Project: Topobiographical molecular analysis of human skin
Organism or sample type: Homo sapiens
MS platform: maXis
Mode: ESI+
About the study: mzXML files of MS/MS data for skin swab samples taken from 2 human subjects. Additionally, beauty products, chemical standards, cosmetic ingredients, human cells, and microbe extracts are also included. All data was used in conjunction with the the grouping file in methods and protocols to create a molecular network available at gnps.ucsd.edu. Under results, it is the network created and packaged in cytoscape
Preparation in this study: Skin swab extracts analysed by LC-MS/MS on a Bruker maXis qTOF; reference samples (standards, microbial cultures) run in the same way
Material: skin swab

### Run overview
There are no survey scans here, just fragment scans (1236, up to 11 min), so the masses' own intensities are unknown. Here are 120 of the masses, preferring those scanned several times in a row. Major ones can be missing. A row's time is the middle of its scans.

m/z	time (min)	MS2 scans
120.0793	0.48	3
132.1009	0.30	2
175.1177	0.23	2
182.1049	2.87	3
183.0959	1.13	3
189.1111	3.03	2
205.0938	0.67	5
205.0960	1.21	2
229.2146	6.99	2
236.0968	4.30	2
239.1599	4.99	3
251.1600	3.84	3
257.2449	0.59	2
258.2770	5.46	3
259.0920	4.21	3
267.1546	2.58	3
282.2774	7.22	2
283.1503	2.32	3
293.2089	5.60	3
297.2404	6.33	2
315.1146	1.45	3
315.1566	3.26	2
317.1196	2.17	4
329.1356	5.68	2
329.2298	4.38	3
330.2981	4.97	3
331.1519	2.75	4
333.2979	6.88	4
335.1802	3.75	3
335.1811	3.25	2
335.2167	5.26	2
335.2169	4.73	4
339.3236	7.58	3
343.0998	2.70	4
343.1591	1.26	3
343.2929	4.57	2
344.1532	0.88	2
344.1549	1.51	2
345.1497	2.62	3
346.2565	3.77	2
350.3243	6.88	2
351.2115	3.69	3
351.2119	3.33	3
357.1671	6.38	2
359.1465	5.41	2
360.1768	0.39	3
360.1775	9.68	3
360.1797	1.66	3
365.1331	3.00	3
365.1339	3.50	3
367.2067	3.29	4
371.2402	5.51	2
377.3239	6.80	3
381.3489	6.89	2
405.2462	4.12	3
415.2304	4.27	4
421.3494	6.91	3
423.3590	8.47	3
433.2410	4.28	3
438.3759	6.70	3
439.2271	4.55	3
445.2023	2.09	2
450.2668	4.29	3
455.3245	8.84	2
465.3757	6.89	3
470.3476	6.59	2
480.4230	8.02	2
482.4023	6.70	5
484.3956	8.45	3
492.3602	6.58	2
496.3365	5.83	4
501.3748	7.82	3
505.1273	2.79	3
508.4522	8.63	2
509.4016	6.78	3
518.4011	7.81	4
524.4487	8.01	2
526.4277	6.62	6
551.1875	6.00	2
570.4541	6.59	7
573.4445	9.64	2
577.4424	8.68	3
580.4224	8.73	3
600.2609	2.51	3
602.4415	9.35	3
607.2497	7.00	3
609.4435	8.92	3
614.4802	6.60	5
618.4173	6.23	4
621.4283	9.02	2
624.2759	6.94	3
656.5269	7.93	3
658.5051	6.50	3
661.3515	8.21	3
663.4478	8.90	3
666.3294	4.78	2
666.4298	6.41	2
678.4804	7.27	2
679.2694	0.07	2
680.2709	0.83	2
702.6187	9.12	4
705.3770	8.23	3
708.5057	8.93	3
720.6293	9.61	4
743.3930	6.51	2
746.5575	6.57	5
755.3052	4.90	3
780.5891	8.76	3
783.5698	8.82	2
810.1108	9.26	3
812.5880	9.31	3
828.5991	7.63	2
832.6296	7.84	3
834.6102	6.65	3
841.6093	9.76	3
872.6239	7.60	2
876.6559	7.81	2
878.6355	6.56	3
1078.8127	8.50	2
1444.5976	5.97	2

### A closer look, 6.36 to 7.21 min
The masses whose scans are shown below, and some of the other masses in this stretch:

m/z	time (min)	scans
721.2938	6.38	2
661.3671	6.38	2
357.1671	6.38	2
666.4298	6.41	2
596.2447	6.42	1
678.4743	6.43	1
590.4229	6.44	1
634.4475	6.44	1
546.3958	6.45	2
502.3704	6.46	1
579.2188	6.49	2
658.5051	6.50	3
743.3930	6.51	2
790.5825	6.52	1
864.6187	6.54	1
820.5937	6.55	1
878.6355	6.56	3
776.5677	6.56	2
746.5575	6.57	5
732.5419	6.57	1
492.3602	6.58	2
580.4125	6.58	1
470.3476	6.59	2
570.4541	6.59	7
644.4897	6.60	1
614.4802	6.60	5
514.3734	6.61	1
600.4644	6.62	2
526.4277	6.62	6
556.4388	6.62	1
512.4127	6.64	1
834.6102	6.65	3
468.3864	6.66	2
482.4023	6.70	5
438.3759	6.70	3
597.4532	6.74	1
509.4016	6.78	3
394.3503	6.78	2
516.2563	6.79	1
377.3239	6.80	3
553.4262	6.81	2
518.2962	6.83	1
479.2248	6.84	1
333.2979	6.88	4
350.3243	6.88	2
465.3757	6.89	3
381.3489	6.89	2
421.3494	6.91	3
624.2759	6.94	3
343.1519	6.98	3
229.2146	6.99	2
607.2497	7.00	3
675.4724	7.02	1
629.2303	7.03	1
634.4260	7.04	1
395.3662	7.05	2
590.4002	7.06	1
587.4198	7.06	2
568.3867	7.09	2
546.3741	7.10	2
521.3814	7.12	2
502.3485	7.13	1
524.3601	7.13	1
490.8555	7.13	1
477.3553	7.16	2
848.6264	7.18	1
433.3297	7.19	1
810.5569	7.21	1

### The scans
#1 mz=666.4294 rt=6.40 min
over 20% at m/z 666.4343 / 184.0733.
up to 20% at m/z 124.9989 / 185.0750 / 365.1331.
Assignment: Likely the lipid PC 25:1;O2 (C33H64NO10P, [M+H]+). Estimated probability 0.78.
Peaks:
- m/z 124.9989 C2H6O4P+
- m/z 666.4343 C33H65NO10P+ precursor

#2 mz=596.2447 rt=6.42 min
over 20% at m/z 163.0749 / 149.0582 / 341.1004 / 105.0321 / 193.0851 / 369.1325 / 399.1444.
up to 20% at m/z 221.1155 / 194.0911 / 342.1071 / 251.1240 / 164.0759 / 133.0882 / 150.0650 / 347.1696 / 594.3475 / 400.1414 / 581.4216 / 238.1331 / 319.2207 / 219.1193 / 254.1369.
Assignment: Best ion formula, uncertain: C32H38NO10+. Estimated probability 0.74.
Peaks:
- m/z 105.0321 C7H5O+
- m/z 149.0582 C9H9O2+
- m/z 163.0749 C10H11O2+
- m/z 193.0851 C11H13O3+
- m/z 219.1193 C10H19O5+
- m/z 221.1155 C13H17O3+
- m/z 251.1240 C14H19O4+
- m/z 254.1369 C13H20NO4+
- m/z 341.1004 C19H17O6+
- m/z 347.1696 C16H27O8+
- m/z 369.1325 C21H21O6+
- m/z 400.1414 C21H22NO7+

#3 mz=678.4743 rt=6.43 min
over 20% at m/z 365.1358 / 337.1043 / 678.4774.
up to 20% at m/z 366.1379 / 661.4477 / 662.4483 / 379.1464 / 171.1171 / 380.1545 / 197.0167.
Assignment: Best ion formula, uncertain: C35H68NO11+. A better scan would help confirm this.

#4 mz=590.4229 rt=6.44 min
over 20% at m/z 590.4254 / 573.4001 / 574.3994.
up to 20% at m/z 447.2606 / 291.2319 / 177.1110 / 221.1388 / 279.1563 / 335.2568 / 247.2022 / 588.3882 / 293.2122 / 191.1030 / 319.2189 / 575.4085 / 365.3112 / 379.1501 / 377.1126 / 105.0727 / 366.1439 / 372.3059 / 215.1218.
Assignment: Likely formula C31H56O9 ([M+NH4]+, ion C31H60NO9+). A better scan would help confirm this. Estimated probability 0.90.
Ranked candidates for C31H56O9 [M+NH4]+:
- CCCCCCCCCc1ccc(OCCOCCOCCOCCOCCOCCOCCOCCO)cc1 0.42
- CCCCCCC(C)(C)c1ccc(OCCOCCOCCOCCOCCOCCOCCOCCO)cc1 0.03
- not listed 0.55
Peaks:
- m/z 247.2022 C17H27O+
- m/z 279.1563 C16H23O4+
- m/z 291.2319 C19H31O2+
- m/z 372.3059 C21H42NO4+
- m/z 447.2606 C22H39O9+
- m/z 573.4001 C31H57O9+ (loss of NH3)
- m/z 590.4254 C31H60NO9+ precursor

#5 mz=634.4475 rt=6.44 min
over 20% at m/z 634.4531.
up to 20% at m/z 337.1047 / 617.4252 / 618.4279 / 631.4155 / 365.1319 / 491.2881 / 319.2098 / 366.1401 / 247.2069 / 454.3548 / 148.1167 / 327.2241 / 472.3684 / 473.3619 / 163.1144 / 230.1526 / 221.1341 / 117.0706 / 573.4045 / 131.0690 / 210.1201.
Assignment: Best ion formula, uncertain: C33H64NO10+. A better scan would help confirm this.

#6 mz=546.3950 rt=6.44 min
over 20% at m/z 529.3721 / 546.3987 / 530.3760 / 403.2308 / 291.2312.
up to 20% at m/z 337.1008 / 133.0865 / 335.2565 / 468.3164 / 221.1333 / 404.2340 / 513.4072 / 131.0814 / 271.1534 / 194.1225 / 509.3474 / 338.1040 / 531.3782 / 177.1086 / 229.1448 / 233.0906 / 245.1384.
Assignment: Likely formula C29H52O8 ([M+NH4]+, ion C29H56NO8+). A better scan would help confirm this. Estimated probability 0.79.
Ranked candidates for C29H52O8 [M+NH4]+:
- CCCCCCC(C)(C)c1ccc(OCCOCCOCCOCCOCCOCCOCCO)cc1 0.06
- CCCCCCCCCc1ccc(OCCOCCOCCOCCOCCOCCOCCO)cc1 0.04
- not listed 0.90
Peaks:
- m/z 221.1333 C17H17+
- m/z 245.1384 C12H21O5+
- m/z 271.1534 C14H23O5+
- m/z 291.2312 C19H31O2+
- m/z 403.2308 C20H35O8+
- m/z 529.3721 C29H53O8+ (loss of NH3)
- m/z 546.3987 C29H56NO8+ precursor

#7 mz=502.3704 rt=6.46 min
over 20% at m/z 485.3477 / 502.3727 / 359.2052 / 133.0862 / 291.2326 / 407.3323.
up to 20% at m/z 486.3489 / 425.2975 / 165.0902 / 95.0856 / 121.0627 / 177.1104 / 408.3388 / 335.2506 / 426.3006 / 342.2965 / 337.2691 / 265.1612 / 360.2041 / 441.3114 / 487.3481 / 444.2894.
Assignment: Likely formula C27H48O7 ([M+NH4]+, ion C27H52NO7+). A better scan would help confirm this. Estimated probability 0.85.
Ranked candidates for C27H48O7 [M+NH4]+:
- CCCCCCC(C)(C)c1ccc(OCCOCCOCCOCCOCCOCCO)cc1 0.13
- CCCCCCCCCc1ccc(OCCOCCOCCOCCOCCOCCO)cc1 0.03
- not listed 0.84
Peaks:
- m/z 95.0856 C7H11+
- m/z 121.0627 C8H9O+
- m/z 165.0902 C10H13O2+
- m/z 265.1612 C12H25O6+
- m/z 337.2691 C21H37O3+
- m/z 342.2965 C20H40NO3+
- m/z 359.2052 C18H31O7+
- m/z 407.3323 C22H47O6+ (loss of C5H5NO)
- m/z 444.2894 C23H42NO7+ (loss of C4H10)
- m/z 485.3477 C27H49O7+ (loss of NH3)

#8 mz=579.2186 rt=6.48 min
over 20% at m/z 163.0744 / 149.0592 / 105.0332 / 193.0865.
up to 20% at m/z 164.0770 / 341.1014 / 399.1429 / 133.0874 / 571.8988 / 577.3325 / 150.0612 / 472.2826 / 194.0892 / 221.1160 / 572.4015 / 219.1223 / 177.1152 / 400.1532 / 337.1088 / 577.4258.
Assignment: Likely formula C32H34O10 ([M+H]+, ion C32H35O10+). Estimated probability 0.73.
Peaks:
- m/z 105.0332 C7H5O+
- m/z 149.0592 C9H9O2+
- m/z 163.0744 C10H11O2+
- m/z 193.0865 C11H13O3+
- m/z 219.1223 C10H19O5+
- m/z 221.1160 C13H17O3+
- m/z 341.1014 C19H17O6+
- m/z 399.1429 C22H23O7+

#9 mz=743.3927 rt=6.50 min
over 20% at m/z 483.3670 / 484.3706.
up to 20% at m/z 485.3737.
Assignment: A weak lead: PI 25:1;O2, C34H63O15P, [M+H]+. A better scan would help confirm this. Estimated probability 0.58.

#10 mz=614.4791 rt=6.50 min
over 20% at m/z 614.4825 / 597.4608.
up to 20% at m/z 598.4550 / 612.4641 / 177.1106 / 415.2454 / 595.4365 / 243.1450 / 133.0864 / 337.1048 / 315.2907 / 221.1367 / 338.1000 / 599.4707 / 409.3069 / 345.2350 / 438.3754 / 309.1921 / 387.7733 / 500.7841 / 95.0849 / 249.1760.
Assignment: Ion formula C31H68NO10+; adduct and structure open. A better scan would help confirm this.

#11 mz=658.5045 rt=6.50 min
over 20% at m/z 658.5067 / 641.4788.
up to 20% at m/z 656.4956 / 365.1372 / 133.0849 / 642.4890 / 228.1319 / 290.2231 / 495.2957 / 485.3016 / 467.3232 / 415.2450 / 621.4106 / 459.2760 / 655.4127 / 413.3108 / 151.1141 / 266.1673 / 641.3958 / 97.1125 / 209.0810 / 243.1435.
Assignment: Best ion formula, uncertain: C33H72NO11+. A better scan would help confirm this.

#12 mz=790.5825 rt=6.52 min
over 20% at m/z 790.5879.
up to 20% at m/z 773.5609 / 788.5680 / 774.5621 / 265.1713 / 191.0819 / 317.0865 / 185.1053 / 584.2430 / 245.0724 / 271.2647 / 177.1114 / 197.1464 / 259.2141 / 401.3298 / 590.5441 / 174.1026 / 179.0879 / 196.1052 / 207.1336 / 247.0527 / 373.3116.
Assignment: Best ion formula, uncertain: C39H84NO14+. A better scan would help confirm this. Estimated probability 0.69.
Peaks:
- m/z 177.1114 C8H17O4+
- m/z 271.2647 C17H35O2+
- m/z 317.0865 C13H17O9+
- m/z 373.3116 C25H41O2+
- m/z 590.5441 C38H72NO3+
- m/z 773.5609 C39H81O14+ (loss of NH3)
- m/z 790.5879 C39H84NO14+ precursor

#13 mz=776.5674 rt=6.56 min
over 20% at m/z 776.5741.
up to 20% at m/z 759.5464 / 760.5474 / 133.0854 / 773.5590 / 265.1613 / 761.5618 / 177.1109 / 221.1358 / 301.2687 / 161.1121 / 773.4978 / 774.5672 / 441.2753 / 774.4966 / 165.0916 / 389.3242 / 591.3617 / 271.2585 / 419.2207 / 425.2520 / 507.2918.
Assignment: Best ion formula, uncertain: C38H82NO14+. Another ion of the same compound would help confirm this.

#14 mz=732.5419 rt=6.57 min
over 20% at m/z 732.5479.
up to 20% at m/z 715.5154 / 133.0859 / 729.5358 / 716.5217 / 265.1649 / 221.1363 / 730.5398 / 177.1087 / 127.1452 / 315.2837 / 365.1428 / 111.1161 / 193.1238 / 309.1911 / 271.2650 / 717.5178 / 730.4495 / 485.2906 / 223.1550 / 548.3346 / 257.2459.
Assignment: [M+NH4]+ of C36H74O13; probably CCCCCCCCCCCCOCCOCCOCCOCCOCCOCCOCCOCCOCCOCCOCCOCCO or a near isomer. Estimated probability 0.71.
Peaks:
- m/z 111.1161 C8H15+
- m/z 133.0859 C6H13O3+
- m/z 221.1363 C10H21O5+
- m/z 257.2459 C16H33O2+
- m/z 265.1649 C12H25O6+
- m/z 309.1911 C14H29O7+
- m/z 365.1428 C15H25O10+
- m/z 715.5154 C36H75O13+ (loss of NH3)
- m/z 732.5479 C36H78NO13+ precursor

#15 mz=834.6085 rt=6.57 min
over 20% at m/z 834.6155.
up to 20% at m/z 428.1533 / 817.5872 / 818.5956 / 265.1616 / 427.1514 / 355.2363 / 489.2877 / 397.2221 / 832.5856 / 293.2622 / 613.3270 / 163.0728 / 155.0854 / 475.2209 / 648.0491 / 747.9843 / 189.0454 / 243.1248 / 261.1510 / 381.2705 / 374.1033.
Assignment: Best ion formula, uncertain: C41H88NO15+. A better scan would help confirm this.

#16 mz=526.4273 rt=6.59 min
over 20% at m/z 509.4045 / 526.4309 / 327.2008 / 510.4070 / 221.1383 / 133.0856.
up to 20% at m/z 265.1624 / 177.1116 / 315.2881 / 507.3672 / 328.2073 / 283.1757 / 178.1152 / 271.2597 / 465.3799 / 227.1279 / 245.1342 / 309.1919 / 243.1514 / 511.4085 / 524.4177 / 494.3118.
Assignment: Likely formula C27H56O8 ([M+NH4]+, ion C27H60NO8+). A better scan would help confirm this. Estimated probability 0.80.
Ranked candidates for C27H56O8 [M+NH4]+:
- CCCCCCCCCCCCCOCCOCCOCCOCCOCCOCCOCCO 0.16
- CC(C)CCCCCCCCCCOCCOCCOCCOCCOCCOCCOCCO 0.12
- not listed 0.72
Peaks:
- m/z 227.1279 C12H19O4+
- m/z 245.1342 C12H21O5+
- m/z 265.1624 C12H25O6+
- m/z 271.2597 C17H35O2+
- m/z 283.1757 C12H27O7+
- m/z 327.2008 C14H31O8+
- m/z 465.3799 C25H53O7+ (loss of C2H7NO)
- m/z 509.4045 C27H57O8+ (loss of NH3)
- m/z 526.4309 C27H60NO8+ precursor

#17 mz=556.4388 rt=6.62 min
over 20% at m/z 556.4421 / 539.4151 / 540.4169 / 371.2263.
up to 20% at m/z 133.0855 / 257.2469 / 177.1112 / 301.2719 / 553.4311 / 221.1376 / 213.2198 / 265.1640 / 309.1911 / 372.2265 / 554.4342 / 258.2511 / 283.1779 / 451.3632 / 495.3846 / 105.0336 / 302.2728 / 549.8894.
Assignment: Likely formula C28H58O9 ([M+NH4]+, ion C28H62NO9+). Estimated probability 0.98.
Ranked candidates for C28H58O9 [M+NH4]+:
- Octaethylene glycol monododecyl ether, CCCCCCCCCCCCOCCOCCOCCOCCOCCOCCOCCOCCO 0.46
- not listed 0.54
Peaks:
- m/z 105.0336 C7H5O+
- m/z 133.0855 C6H13O3+
- m/z 177.1112 C8H17O4+
- m/z 213.2198 C14H29O+
- m/z 221.1376 C10H21O5+
- m/z 257.2469 C16H33O2+
- m/z 265.1640 C12H25O6+
- m/z 301.2719 C18H37O3+
- m/z 371.2263 C16H35O9+
- m/z 451.3632 C24H51O7+
- m/z 495.3846 C26H55O8+ (loss of C2H7NO)
- m/z 539.4151 C28H59O9+ (loss of NH3)
- m/z 556.4421 C28H62NO9+ precursor

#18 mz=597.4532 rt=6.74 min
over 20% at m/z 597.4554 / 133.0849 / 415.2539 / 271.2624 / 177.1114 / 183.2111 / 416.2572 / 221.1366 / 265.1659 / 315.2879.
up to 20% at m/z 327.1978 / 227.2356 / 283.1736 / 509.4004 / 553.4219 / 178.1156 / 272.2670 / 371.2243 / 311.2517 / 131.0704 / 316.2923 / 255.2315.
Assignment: Likely formula C31H64O10 ([M+H]+, ion C31H65O10+). Estimated probability 0.91.
Ranked candidates for C31H64O10 [M+H]+:
- CCCCCCCCCCCCCOCCOCCOCCOCCOCCOCCOCCOCCOCCO 0.16
- CC(C)CCCCCCCCCCOCCOCCOCCOCCOCCOCCOCCOCCOCCO 0.05
- not listed 0.79
Peaks:
- m/z 131.0704 C6H11O3+
- m/z 133.0849 C6H13O3+
- m/z 177.1114 C8H17O4+
- m/z 183.2111 C13H27+
- m/z 221.1366 C10H21O5+
- m/z 227.2356 C15H31O+
- m/z 255.2315 C16H31O2+
- m/z 265.1659 C12H25O6+
- m/z 271.2624 C17H35O2+
- m/z 283.1736 C12H27O7+
- m/z 315.2879 C19H39O3+
- m/z 327.1978 C14H31O8+
- m/z 371.2243 C16H35O9+
- m/z 415.2539 C18H39O10+
- m/z 509.4004 C27H57O8+ (loss of C4H8O2)
- m/z 553.4219 C29H61O9+ (loss of C2H4O)
- m/z 597.4554 C31H65O10+ precursor

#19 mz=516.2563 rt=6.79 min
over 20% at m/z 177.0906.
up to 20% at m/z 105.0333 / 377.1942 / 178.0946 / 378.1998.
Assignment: Likely formula C28H34O8 ([M+NH4]+, ion C28H38NO8+). Estimated probability 0.91. Class: Benzene and substituted derivatives.
Peaks:
- m/z 105.0333 C7H5O+
- m/z 177.0906 C11H13O2+
- m/z 377.1942 C21H29O6+

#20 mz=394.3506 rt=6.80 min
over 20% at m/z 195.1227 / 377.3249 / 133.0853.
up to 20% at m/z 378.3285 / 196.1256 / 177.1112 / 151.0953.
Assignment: Best ion formula, uncertain: C21H48NO5+. Estimated probability 0.85.
Ranked candidates for C21H44O5 [M+NH4]+:
- 2-[2-[2-(2-tridecoxyethoxy)ethoxy]ethoxy]ethanol, CCCCCCCCCCCCCOCCOCCOCCOCCO 0.11
- not listed 0.89
Peaks:
- m/z 151.0953 C6H15O4+
- m/z 195.1227 C8H19O5+
- m/z 377.3249 C21H45O5+ (loss of NH3)

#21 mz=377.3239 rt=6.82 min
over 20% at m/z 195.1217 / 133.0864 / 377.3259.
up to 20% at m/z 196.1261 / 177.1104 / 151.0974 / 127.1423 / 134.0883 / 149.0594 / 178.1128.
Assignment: [M+H]+ of C21H44O5; a weak lead is 2-[2-[2-(2-tridecoxyethoxy)ethoxy]ethoxy]ethanol, CCCCCCCCCCCCCOCCOCCOCCOCCO or something close to it. Estimated probability 0.54.
Peaks:
- m/z 151.0974 C6H15O4+
- m/z 195.1217 C8H19O5+
- m/z 377.3259 C21H45O5+ precursor

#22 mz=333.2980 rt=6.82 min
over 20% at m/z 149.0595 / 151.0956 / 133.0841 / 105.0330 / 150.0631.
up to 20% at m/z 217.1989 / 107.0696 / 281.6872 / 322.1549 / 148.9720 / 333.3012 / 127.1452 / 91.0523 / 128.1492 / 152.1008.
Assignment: Likely formula C19H40O4 ([M+H]+, ion C19H41O4+).

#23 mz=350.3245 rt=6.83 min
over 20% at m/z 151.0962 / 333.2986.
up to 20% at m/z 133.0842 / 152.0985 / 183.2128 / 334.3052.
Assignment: Comes out with scan 22, and together they fit one molecule, C19H40O4, as [M+H]+ there and [M+NH4]+ here. [M+NH4]+ of C19H40O4; a weak lead is 2-[2-(2-tridecoxyethoxy)ethoxy]ethanol, CCCCCCCCCCCCCOCCOCCOCCO or something close to it. Estimated probability 0.51.
Ranked candidates for C19H40O4 [M+NH4]+:
- 2-[2-(2-tridecoxyethoxy)ethoxy]ethanol, CCCCCCCCCCCCCOCCOCCOCCO 0.22
- not listed 0.78
Peaks:
- m/z 151.0962 C6H15O4+
- m/z 333.2986 C19H41O4+ (loss of NH3)

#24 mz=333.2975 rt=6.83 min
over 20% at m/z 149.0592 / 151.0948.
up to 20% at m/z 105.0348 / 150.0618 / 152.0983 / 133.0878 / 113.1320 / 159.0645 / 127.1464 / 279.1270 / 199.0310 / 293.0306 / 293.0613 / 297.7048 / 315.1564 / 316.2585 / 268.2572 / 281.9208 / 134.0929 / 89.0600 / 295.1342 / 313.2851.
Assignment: Comes out with scan 23, and the two masses fit one molecule, C19H40O4, as [M+NH4]+ there and [M+H]+ here. The ion is then C19H41O4+.

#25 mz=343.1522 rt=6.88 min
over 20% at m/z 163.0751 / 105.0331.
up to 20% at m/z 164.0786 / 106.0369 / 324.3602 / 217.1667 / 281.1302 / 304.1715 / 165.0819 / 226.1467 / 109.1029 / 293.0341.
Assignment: Likely formula C20H22O5 ([M+H]+, ion C20H23O5+). A better scan would help confirm this. Estimated probability 0.81.
Ranked candidates for C20H22O5 [M+H]+:
- Di(propylene glycol) dibenzoate, CC(COCC(C)OC(=O)c1ccccc1)OC(=O)c1ccccc1 0.33
- 2-(2-benzoyloxypropoxy)propyl benzoate, CC(COC(=O)c1ccccc1)OCC(C)OC(=O)c1ccccc1 0.19
- 3-(3-benzoyloxypropoxy)propyl benzoate, O=C(OCCCOCCCOC(=O)c1ccccc1)c1ccccc1 0.10
- 3-(2-benzoyloxypropoxy)propyl benzoate, CC(COCCCOC(=O)c1ccccc1)OC(=O)c1ccccc1 0.03
- not listed 0.35
Peaks:
- m/z 105.0331 C7H5O+
- m/z 163.0751 C10H11O2+

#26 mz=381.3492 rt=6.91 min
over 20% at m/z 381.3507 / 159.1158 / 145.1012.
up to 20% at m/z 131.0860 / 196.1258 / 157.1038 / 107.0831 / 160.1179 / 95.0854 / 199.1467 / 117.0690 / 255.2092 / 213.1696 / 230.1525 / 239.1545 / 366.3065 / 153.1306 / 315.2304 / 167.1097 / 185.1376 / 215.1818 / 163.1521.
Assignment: Best ion formula, uncertain: C28H45+. A better scan would help confirm this.

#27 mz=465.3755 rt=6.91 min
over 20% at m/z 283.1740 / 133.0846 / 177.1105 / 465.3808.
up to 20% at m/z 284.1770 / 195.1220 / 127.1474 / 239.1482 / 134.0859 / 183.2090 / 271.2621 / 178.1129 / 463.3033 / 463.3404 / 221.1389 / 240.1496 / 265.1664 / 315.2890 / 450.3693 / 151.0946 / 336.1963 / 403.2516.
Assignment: Likely formula C25H52O7 ([M+H]+, ion C25H53O7+). Estimated probability 0.93.
Ranked candidates for C25H52O7 [M+H]+:
- CCCCCCCCCCCCCOCCOCCOCCOCCOCCOCCO 0.21
- CC(C)CCCCCCCCCCOCCOCCOCCOCCOCCOCCO 0.12
- not listed 0.67
Peaks:
- m/z 127.1474 C9H19+
- m/z 151.0946 C6H15O4+
- m/z 183.2090 C13H27+
- m/z 195.1220 C8H19O5+
- m/z 239.1482 C10H23O6+
- m/z 271.2621 C17H35O2+
- m/z 283.1740 C12H27O7+
- m/z 315.2890 C19H39O3+
- m/z 465.3808 C25H53O7+ precursor

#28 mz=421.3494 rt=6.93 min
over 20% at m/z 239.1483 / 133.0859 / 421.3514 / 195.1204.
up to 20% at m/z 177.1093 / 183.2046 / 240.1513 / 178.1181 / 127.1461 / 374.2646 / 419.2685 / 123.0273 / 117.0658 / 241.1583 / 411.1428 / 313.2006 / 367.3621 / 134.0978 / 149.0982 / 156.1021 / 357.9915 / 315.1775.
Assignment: Likely formula C23H48O6 ([M+H]+, ion C23H49O6+). A better scan would help confirm this. Estimated probability 0.88.
Ranked candidates for C23H48O6 [M+H]+:
- 2-[2-[2-[2-(2-tridecoxyethoxy)ethoxy]ethoxy]ethoxy]ethanol, CCCCCCCCCCCCCOCCOCCOCCOCCOCCO 0.13
- CC(C)CCCCCCCCCCOCCOCCOCCOCCOCCO 0.04
- not listed 0.83
Peaks:
- m/z 123.0273 C3H7O5+
- m/z 127.1461 C9H19+
- m/z 195.1204 C8H19O5+
- m/z 239.1483 C10H23O6+
- m/z 421.3514 C23H49O6+ precursor

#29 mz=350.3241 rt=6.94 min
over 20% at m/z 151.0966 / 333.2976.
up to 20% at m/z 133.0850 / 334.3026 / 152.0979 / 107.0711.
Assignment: Appears at about the same time as scan 22, and the two masses fit one molecule, C19H40O4, as [M+H]+ there and [M+NH4]+ here. So this ion is probably C19H44NO4+.
Ranked candidates for C19H40O4 [M+NH4]+:
- 2-[2-(2-tridecoxyethoxy)ethoxy]ethanol, CCCCCCCCCCCCCOCCOCCOCCO 0.10
- 2-[2-[2-(11-methyldodecoxy)ethoxy]ethoxy]ethanol, CC(C)CCCCCCCCCCOCCOCCOCCO 0.04
- not listed 0.86
Peaks:
- m/z 107.0711 C4H11O3+
- m/z 151.0966 C6H15O4+
- m/z 333.2976 C19H41O4+ (loss of NH3)

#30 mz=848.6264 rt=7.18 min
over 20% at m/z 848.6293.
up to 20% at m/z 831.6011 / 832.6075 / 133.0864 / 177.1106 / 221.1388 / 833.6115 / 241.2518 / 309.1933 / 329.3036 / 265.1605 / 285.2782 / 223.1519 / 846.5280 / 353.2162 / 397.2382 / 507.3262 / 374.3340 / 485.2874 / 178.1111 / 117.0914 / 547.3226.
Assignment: Likely formula C42H86O15 ([M+NH4]+, ion C42H90NO15+). Estimated probability 0.95.
Ranked candidates for C42H86O15 [M+NH4]+:
- CCCCCCCCCCCCCCOCCOCCOCCOCCOCCOCCOCCOCCOCCOCCOCCOCCOCCOCCO 0.45
- not listed 0.55
Peaks:
- m/z 117.0914 C6H13O2+
- m/z 133.0864 C6H13O3+
- m/z 177.1106 C8H17O4+
- m/z 221.1388 C10H21O5+
- m/z 223.1519 C10H23O5+
- m/z 241.2518 C16H33O+
- m/z 265.1605 C12H25O6+
- m/z 285.2782 C18H37O2+
- m/z 329.3036 C20H41O3+
- m/z 353.2162 C16H33O8+
- m/z 831.6011 C42H87O15+ (loss of NH3)
- m/z 848.6293 C42H90NO15+ precursor

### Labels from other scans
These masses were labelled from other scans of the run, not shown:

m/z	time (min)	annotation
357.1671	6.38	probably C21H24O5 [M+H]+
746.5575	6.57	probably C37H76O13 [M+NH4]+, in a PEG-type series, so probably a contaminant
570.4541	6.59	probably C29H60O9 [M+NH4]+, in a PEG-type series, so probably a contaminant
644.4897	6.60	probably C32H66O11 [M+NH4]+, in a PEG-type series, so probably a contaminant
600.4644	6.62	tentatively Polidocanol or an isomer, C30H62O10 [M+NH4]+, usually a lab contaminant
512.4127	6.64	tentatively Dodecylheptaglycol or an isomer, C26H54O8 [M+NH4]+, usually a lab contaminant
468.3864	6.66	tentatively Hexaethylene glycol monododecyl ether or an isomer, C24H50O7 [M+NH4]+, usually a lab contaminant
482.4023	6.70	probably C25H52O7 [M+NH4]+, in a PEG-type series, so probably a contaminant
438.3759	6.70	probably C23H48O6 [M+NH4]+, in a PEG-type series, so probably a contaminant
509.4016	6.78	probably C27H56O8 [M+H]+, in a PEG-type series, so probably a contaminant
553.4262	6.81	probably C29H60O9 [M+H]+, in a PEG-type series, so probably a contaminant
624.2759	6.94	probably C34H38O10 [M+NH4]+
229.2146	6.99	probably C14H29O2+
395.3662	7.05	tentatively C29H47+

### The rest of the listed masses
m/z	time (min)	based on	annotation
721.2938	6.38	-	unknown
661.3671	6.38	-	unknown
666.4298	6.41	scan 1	likely PC 25:1;O2, C33H64NO10P [M+H]+
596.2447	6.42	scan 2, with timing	probably [M+NH4]+ of the molecule that gives 579.2188 (C32H34O10)
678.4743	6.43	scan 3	tentatively C35H68NO11+, in a PEG-type series, so probably a contaminant
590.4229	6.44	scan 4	probably C31H56O9 [M+NH4]+, in a PEG-type series, so probably a contaminant
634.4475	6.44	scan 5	tentatively C33H64NO10+, in a PEG-type series, so probably a contaminant
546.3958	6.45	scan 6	probably C29H52O8 [M+NH4]+, in a PEG-type series, so probably a contaminant
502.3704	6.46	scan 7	probably C27H48O7 [M+NH4]+, in a PEG-type series, so probably a contaminant
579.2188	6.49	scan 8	probably C32H34O10 [M+H]+
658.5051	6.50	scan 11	tentatively C33H72NO11+, in a PEG-type series, so probably a contaminant
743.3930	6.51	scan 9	tentatively PI 25:1;O2, C34H63O15P [M+H]+
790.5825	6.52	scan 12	tentatively C39H84NO14+, in a PEG-type series, so probably a contaminant
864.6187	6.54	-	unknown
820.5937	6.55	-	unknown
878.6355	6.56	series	probably a PEG-type polymer or detergent, one of a series with steps of C2H4O
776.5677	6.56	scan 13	tentatively C38H82NO14+
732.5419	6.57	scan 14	likely CCCCCCCCCCCCOCCOCCOCCOCCOCCOCCOCCOCCOCCOCCOCCOCCO or an isomer, C36H74O13 [M+NH4]+, usually a lab contaminant
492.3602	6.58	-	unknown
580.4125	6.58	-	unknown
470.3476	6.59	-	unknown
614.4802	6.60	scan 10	probably C31H68NO10+, in a PEG-type series, so probably a contaminant
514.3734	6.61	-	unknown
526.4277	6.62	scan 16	probably C27H56O8 [M+NH4]+, in a PEG-type series, so probably a contaminant
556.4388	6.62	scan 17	probably C28H58O9 [M+NH4]+, in a PEG-type series, so probably a contaminant
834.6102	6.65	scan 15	tentatively C41H88NO15+, in a PEG-type series, so probably a contaminant
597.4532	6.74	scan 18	probably C31H64O10 [M+H]+, in a PEG-type series, so probably a contaminant
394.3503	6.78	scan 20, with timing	probably [M+NH4]+ of the molecule that gives 377.3239 (C21H44O5), usually a lab contaminant
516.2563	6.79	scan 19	probably C28H34O8 [M+NH4]+
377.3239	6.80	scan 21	tentatively 2-[2-[2-(2-tridecoxyethoxy)ethoxy]ethoxy]ethanol or an isomer, C21H44O5 [M+H]+, usually a lab contaminant
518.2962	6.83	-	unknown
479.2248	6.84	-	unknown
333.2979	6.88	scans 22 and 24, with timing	probably [M+H]+ of the molecule that gives 350.3243 (tentatively 2-[2-(2-tridecoxyethoxy)ethoxy]ethanol or an isomer), usually a lab contaminant
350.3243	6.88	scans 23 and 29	tentatively 2-[2-(2-tridecoxyethoxy)ethoxy]ethanol or an isomer, C19H40O4 [M+NH4]+, usually a lab contaminant
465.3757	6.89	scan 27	probably C25H52O7 [M+H]+, in a PEG-type series, so probably a contaminant
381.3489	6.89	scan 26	tentatively C28H45+
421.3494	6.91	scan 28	probably C23H48O6 [M+H]+, in a PEG-type series, so probably a contaminant
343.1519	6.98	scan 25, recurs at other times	probably C20H22O5 [M+H]+ (perhaps background, or a peak's tail)
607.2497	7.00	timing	probably [M+H]+ of the molecule that gives 624.2759 (C34H38O10)
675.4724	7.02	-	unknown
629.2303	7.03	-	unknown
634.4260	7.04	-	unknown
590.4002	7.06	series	probably a PEG-type polymer or detergent, one of a series with steps of C2H4O
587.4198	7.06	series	probably a PEG-type polymer or detergent, one of a series with steps of C2H4O
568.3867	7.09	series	probably a PEG-type polymer or detergent, one of a series with steps of C2H4O
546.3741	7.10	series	probably a PEG-type polymer or detergent, one of a series with steps of C2H4O
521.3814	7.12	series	probably a PEG-type polymer or detergent, one of a series with steps of C2H4O
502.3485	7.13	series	probably a PEG-type polymer or detergent, one of a series with steps of C2H4O
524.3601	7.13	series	probably a PEG-type polymer or detergent, one of a series with steps of C2H4O
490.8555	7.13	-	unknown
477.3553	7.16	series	probably a PEG-type polymer or detergent, one of a series with steps of C2H4O
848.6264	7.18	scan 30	probably C42H86O15 [M+NH4]+
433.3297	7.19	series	probably a PEG-type polymer or detergent, one of a series with steps of C2H4O
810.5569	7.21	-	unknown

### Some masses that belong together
- At 6.49 min, 2 masses probably come from one molecule, C32H34O10: 579.2188 [M+H]+ and 596.2447 [M+NH4]+.
- At 6.80 min, 2 masses probably come from one molecule, tentatively 2-[2-[2-(2-tridecoxyethoxy)ethoxy]ethoxy]ethanol or an isomer (C21H44O5), usually a lab contaminant: 377.3239 [M+H]+ and 394.3503 [M+NH4]+.
- At 6.88 min, 2 masses probably come from one molecule, tentatively 2-[2-(2-tridecoxyethoxy)ethoxy]ethanol or an isomer (C19H40O4), usually a lab contaminant: 350.3243 [M+NH4]+ and 333.2979 [M+H]+.
- At 6.94 min, 2 masses probably come from one molecule, C34H38O10: 624.2759 [M+NH4]+ and 607.2497 [M+H]+.